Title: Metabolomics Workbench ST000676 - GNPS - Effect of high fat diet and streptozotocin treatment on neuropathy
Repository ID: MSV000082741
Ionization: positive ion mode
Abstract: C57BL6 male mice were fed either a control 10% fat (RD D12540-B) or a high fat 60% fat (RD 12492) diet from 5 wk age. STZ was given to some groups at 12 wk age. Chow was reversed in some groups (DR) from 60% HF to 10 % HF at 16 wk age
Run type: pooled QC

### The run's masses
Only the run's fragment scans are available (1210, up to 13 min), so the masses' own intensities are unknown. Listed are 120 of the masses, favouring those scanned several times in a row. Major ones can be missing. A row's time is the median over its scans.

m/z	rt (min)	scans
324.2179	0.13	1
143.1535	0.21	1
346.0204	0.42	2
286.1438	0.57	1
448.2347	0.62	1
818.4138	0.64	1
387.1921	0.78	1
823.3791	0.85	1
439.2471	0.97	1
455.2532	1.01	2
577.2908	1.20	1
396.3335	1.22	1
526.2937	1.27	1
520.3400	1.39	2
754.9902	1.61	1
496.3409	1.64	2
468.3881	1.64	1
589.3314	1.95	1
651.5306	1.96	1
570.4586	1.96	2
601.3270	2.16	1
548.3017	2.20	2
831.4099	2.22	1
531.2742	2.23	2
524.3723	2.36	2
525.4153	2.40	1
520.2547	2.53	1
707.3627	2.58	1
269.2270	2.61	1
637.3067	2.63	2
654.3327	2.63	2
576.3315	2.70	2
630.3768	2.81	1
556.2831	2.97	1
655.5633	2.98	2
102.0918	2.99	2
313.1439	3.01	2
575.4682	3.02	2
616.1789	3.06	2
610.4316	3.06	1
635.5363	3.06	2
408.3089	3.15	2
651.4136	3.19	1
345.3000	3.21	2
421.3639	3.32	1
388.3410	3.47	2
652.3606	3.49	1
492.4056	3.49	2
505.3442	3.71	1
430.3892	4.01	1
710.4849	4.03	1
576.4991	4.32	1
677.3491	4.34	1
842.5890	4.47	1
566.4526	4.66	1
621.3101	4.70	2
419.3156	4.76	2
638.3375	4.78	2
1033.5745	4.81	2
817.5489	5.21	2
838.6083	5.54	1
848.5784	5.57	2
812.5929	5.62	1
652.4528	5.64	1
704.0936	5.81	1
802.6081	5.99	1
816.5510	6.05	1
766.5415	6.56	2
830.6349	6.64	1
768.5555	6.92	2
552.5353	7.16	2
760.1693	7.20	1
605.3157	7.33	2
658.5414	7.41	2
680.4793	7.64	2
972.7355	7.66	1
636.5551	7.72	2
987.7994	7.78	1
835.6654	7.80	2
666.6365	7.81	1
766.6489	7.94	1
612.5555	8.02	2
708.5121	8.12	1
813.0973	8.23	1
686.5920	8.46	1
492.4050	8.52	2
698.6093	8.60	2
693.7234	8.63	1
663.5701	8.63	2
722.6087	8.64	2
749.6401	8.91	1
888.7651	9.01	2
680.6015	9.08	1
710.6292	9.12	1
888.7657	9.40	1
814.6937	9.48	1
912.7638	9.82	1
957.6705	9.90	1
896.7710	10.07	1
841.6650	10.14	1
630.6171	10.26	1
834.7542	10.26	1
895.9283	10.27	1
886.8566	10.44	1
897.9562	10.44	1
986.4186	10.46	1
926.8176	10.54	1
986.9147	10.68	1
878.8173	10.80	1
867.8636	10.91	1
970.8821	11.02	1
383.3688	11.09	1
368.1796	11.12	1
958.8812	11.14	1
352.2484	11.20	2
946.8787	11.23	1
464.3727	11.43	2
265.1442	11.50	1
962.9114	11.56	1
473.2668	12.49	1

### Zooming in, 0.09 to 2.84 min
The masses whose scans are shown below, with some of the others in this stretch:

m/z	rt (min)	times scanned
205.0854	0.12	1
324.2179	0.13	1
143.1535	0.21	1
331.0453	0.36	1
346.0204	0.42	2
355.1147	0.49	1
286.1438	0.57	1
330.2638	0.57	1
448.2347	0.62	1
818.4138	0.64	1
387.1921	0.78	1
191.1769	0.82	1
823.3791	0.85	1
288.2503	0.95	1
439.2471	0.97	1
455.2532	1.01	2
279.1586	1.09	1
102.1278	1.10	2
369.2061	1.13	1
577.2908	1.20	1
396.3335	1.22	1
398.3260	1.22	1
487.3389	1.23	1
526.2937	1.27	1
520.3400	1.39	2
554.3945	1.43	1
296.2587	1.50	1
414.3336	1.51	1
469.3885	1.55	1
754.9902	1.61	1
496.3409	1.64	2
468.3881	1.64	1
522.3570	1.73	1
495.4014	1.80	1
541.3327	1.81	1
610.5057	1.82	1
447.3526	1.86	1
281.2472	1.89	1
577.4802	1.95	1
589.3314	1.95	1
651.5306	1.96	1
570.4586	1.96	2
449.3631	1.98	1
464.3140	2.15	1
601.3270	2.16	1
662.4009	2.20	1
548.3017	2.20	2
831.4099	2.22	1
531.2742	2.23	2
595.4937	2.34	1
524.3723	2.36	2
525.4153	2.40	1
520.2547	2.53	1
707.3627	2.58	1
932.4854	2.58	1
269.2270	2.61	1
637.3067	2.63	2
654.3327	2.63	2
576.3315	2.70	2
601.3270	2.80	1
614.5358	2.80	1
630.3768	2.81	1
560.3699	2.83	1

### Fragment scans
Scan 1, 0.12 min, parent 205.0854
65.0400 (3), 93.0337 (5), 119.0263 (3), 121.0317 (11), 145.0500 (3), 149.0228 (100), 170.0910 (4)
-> [M+H-H2O]+ of C12H14O4; best candidate, uncertain: Monobutyl phthalate, CCCCOC(=O)c1ccccc1C(=O)O. (p = 0.52). Class: Benzene and substituted derivatives. This scan alone may not settle the call.
Peak formulas, by exact mass:
93.0337 C6H5O+ (loss of C6H8O2)
149.0228 C8H5O3+ (loss of C4H8)
Candidates for C12H14O4 [M+H-H2O]+, with the chance of each:
Monobutyl phthalate, CCCCOC(=O)c1ccccc1C(=O)O: 0.52
not listed: 0.48

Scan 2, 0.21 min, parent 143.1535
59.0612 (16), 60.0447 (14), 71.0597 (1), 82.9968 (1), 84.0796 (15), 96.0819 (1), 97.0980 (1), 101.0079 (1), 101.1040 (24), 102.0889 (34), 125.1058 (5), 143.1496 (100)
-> Neutral losses: C3H9N to 84.0796. Fragments with one fitting formula: 59.0612 C2H7N2+.

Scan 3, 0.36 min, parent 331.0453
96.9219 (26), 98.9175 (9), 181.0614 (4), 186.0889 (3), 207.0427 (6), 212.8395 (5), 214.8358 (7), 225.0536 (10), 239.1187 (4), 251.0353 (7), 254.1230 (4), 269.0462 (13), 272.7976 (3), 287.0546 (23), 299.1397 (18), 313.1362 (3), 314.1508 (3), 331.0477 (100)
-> Best ion formula, uncertain: C16H11O8+.

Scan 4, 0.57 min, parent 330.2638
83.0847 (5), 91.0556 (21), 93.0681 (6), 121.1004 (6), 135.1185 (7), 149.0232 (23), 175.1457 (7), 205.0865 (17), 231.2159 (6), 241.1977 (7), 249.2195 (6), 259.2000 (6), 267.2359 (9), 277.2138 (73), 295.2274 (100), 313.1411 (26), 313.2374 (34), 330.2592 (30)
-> Best ion formula, uncertain: C18H36NO4+. Another ion of the same compound would help confirm this.

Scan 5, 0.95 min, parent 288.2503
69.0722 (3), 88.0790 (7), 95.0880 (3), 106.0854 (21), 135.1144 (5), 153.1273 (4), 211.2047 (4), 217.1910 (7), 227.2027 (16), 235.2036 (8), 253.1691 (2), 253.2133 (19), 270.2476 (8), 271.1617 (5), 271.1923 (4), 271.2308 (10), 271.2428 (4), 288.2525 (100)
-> Neutral losses: H2O + NH3 to 253.2133.

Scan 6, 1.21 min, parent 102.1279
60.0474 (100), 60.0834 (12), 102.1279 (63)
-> Best ion formula, uncertain: C6H16N+.

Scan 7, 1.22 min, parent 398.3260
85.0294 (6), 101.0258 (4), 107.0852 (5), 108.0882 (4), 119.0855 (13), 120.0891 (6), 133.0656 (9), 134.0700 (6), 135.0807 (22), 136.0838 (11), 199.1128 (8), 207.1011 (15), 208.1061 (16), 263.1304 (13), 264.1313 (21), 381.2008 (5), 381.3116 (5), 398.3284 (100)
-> Best ion formula, uncertain: C23H44NO4+.

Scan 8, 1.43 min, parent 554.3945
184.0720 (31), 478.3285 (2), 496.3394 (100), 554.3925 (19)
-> Formula candidates: C33H52N3O4+ 0.11.

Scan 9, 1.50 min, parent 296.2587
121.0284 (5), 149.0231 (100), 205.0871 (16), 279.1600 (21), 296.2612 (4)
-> Best ion formula, uncertain: C18H34NO2+. Another ion of the same compound would help confirm this. Some main peaks are unassigned, so the spectrum may be mixed.

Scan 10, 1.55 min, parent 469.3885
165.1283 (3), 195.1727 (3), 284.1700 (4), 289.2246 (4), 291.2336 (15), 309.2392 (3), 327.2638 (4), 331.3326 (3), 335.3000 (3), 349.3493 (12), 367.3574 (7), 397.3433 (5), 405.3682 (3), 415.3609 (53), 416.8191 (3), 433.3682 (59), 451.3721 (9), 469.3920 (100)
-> Neutral losses: 2 H2O to 433.3682. Fragments with one fitting formula: 165.1283 C11H17O+.

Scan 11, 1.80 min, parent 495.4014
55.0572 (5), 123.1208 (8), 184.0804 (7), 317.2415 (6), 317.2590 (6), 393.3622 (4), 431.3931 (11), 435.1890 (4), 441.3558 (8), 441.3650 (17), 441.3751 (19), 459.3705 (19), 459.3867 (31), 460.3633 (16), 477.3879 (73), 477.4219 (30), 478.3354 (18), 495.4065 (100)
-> Best ion formula, uncertain: C30H55O5+. This scan alone may not settle the call.

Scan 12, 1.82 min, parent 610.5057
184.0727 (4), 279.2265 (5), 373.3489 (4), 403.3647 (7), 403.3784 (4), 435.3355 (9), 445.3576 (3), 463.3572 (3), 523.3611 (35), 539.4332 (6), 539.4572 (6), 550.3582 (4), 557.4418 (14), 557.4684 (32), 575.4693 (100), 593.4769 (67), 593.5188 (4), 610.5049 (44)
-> Best ion formula, uncertain: C36H68NO6+. (p = 0.87).
Peak formulas, by exact mass:
575.4693 C36H63O5+ (loss of H2O + NH3)
593.4769 C36H65O6+ (loss of NH3)
610.5049 precursor

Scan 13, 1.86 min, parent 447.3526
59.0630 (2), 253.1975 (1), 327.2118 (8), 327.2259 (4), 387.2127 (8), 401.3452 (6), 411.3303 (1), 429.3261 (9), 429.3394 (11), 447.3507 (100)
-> Neutral losses: 2 H2O to 411.3303, CH2O2 to 401.3452.

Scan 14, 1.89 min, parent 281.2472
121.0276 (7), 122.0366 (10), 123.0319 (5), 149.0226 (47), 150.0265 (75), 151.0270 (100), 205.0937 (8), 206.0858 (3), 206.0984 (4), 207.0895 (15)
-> Best ion formula, uncertain: C18H33O2+. Another ion of the same compound would help confirm this. Some main peaks are unassigned, so the spectrum may be mixed.

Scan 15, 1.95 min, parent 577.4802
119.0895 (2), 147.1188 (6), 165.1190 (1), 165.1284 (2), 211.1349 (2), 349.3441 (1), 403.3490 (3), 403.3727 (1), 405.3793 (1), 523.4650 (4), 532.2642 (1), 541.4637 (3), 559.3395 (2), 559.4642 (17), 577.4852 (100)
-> Best ion formula, uncertain: C36H65O5+. This scan alone may not settle the call.

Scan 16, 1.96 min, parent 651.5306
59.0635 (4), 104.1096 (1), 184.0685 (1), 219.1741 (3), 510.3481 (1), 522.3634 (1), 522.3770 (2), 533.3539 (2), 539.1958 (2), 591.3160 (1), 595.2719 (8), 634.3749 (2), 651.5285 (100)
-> Best ion formula, uncertain: C38H71N2O6+. Another ion of the same compound would help confirm this.

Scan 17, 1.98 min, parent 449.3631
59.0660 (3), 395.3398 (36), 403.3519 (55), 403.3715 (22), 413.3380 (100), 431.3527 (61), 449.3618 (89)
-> The ion is C28H49O4+. Another ion of the same compound would help confirm this.

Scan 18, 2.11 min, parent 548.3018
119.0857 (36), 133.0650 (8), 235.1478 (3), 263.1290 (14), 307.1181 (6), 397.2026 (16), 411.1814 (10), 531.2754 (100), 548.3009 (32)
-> Likely formula C33H38O6 ([M+NH4]+, ion C33H42NO6+). (p = 0.90).
Peak formulas, by exact mass:
119.0857 C9H11+
133.0650 C9H9O+
263.1290 C15H19O4+
307.1181 C16H19O6+
397.2026 C24H29O5+ (loss of C9H13NO)
411.1814 C24H27O6+ (loss of C9H15N)
531.2754 C33H39O6+ (loss of NH3)
548.3009 precursor

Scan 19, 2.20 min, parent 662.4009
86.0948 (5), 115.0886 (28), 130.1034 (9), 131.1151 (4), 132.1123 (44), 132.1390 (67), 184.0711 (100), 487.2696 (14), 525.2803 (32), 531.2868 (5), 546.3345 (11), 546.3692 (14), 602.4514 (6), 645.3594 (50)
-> Fragments with one fitting formula: 132.1390 C7H18NO+, 132.1123 C5H14N3O+.

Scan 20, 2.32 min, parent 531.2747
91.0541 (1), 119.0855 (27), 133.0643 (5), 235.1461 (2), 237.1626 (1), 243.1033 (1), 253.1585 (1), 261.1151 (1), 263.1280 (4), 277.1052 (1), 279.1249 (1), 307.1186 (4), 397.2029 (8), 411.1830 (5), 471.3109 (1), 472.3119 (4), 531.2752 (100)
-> This mass peaks at the same time as that of scan 18, and the two masses fit one molecule, C33H38O6, as [M+NH4]+ there and [M+H]+ here. So this ion is probably C33H39O6+.
Peak formulas, by exact mass:
119.0855 C9H11+
133.0643 C9H9O+
243.1033 C15H15O3+
263.1280 C15H19O4+
307.1186 C16H19O6+
397.2029 C24H29O5+ (loss of C9H10O)
411.1830 C24H27O6+ (loss of C9H12)
531.2752 precursor

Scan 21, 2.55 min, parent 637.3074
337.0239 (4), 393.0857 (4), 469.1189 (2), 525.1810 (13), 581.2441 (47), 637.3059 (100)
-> Best ion formula, uncertain: C33H51O8P2+. Another ion of the same compound would help confirm this. (p = 0.64).
Peak formulas, by exact mass:
393.0857 C15H23O8P2+
469.1189 C21H27O8P2+ (loss of C12H24)
525.1810 C25H35O8P2+ (loss of C8H16)
581.2441 C29H43O8P2+ (loss of C4H8)
637.3059 precursor

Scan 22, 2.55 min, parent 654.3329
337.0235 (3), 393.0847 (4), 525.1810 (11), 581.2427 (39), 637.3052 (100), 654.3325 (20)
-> Best ion formula, uncertain: C33H54NO8P2+. (p = 0.51).
Peak formulas, by exact mass:
525.1810 C25H35O8P2+ (loss of C8H19N)
581.2427 C29H43O8P2+ (loss of C4H11N)
637.3052 C33H51O8P2+ (loss of NH3)
654.3325 precursor
Candidates for C33H50O8P2 [M+NH4]+, with the chance of each:
CC(C)(C)c1ccc(OP2(=O)OCC3(CO2)COP(=O)(Oc2ccc(C(C)(C)C)cc2C(C)(C)C)OC3)c(C(C)(C)C)c1: 0.38
not listed: 0.62

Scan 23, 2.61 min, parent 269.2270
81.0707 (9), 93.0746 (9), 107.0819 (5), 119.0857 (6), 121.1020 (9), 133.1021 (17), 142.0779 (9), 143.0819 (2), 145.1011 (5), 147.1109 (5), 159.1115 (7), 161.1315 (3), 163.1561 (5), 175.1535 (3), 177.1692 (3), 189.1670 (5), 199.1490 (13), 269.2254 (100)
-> Best ion formula, uncertain: C20H29+. (p = 0.76).
Peak formulas, by exact mass:
81.0707 C6H9+ (loss of C14H20)
119.0857 C9H11+ (loss of C11H18)
121.1020 C9H13+ (loss of C11H16)
133.1021 C10H13+ (loss of C10H16)
142.0779 C11H10+•
145.1011 C11H13+ (loss of C9H16)
161.1315 C12H17+ (loss of C8H12)
199.1490 C15H19+ (loss of C5H10)
269.2254 precursor

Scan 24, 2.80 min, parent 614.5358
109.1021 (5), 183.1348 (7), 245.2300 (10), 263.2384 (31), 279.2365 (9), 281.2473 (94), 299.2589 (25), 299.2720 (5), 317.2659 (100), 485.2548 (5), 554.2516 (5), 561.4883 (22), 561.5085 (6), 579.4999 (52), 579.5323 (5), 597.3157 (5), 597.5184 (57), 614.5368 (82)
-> Likely formula C36H68O6 ([M+NH4]+, ion C36H72NO6+). (p = 0.86).
Peak formulas, by exact mass:
109.1021 C8H13+
263.2384 C18H31O+
281.2473 C18H33O2+
299.2589 C18H35O3+
299.2720 C22H35+
561.4883 C36H65O4+ (loss of 2 H2O + NH3)
561.5085 C33H69O6+ (loss of C3H3N)
579.4999 C36H67O5+ (loss of H2O + NH3)
614.5368 precursor

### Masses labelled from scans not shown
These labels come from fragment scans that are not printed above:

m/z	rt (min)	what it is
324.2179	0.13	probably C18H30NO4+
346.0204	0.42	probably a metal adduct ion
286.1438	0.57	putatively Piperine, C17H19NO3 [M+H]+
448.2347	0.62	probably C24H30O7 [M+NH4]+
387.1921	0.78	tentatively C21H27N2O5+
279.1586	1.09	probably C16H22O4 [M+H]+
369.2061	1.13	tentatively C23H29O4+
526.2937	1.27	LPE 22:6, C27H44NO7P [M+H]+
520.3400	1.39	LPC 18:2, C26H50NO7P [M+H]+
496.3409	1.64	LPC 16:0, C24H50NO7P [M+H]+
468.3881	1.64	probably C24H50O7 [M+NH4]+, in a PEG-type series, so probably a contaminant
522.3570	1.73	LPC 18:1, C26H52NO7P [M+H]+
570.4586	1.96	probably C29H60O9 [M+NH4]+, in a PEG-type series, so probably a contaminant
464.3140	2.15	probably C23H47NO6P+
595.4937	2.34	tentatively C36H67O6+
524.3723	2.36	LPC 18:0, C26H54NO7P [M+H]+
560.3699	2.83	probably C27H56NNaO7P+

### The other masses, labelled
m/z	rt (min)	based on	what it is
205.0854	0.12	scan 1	tentatively Monobutyl phthalate, C12H14O4 [M+H-H2O]+, usually a lab contaminant
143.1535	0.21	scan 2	not assigned
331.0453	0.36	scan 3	tentatively C16H11O8+
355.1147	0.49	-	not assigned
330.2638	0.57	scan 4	tentatively C18H36NO4+
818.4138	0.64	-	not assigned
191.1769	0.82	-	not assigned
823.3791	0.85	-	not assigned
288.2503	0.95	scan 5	not assigned
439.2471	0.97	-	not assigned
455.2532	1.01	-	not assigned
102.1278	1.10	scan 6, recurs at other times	tentatively C6H16N+ (perhaps background, or a peak's tail)
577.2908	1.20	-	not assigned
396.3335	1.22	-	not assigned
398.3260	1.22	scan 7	tentatively C23H44NO4+
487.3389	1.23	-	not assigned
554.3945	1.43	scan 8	not assigned
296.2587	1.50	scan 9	tentatively C18H34NO2+ (the spectrum may be mixed)
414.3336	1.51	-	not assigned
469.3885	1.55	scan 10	not assigned
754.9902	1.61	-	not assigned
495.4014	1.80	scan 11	tentatively C30H55O5+
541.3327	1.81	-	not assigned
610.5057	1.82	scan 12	tentatively C36H68NO6+
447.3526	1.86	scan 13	not assigned
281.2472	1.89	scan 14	tentatively C18H33O2+ (the spectrum may be mixed)
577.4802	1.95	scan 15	tentatively C36H65O5+
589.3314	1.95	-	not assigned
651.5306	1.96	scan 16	tentatively C38H71N2O6+
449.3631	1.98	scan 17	probably C28H49O4+
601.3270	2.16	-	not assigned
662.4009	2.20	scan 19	not assigned
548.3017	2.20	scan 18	probably C33H38O6 [M+NH4]+
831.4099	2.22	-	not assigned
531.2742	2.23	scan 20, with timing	probably [M+H]+ of the molecule that gives 548.3017 (C33H38O6)
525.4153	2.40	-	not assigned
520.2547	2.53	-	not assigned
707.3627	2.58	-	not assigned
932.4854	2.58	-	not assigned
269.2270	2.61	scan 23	tentatively C20H29+
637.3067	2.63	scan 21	tentatively C33H51O8P2+
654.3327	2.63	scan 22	tentatively C33H54NO8P2+
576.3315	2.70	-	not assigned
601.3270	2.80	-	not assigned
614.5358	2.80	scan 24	probably C36H68O6 [M+NH4]+
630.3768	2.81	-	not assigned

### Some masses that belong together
- At 2.20 min, 2 masses probably come from one molecule, C33H38O6: 548.3017 [M+NH4]+ and 531.2742 [M+H]+.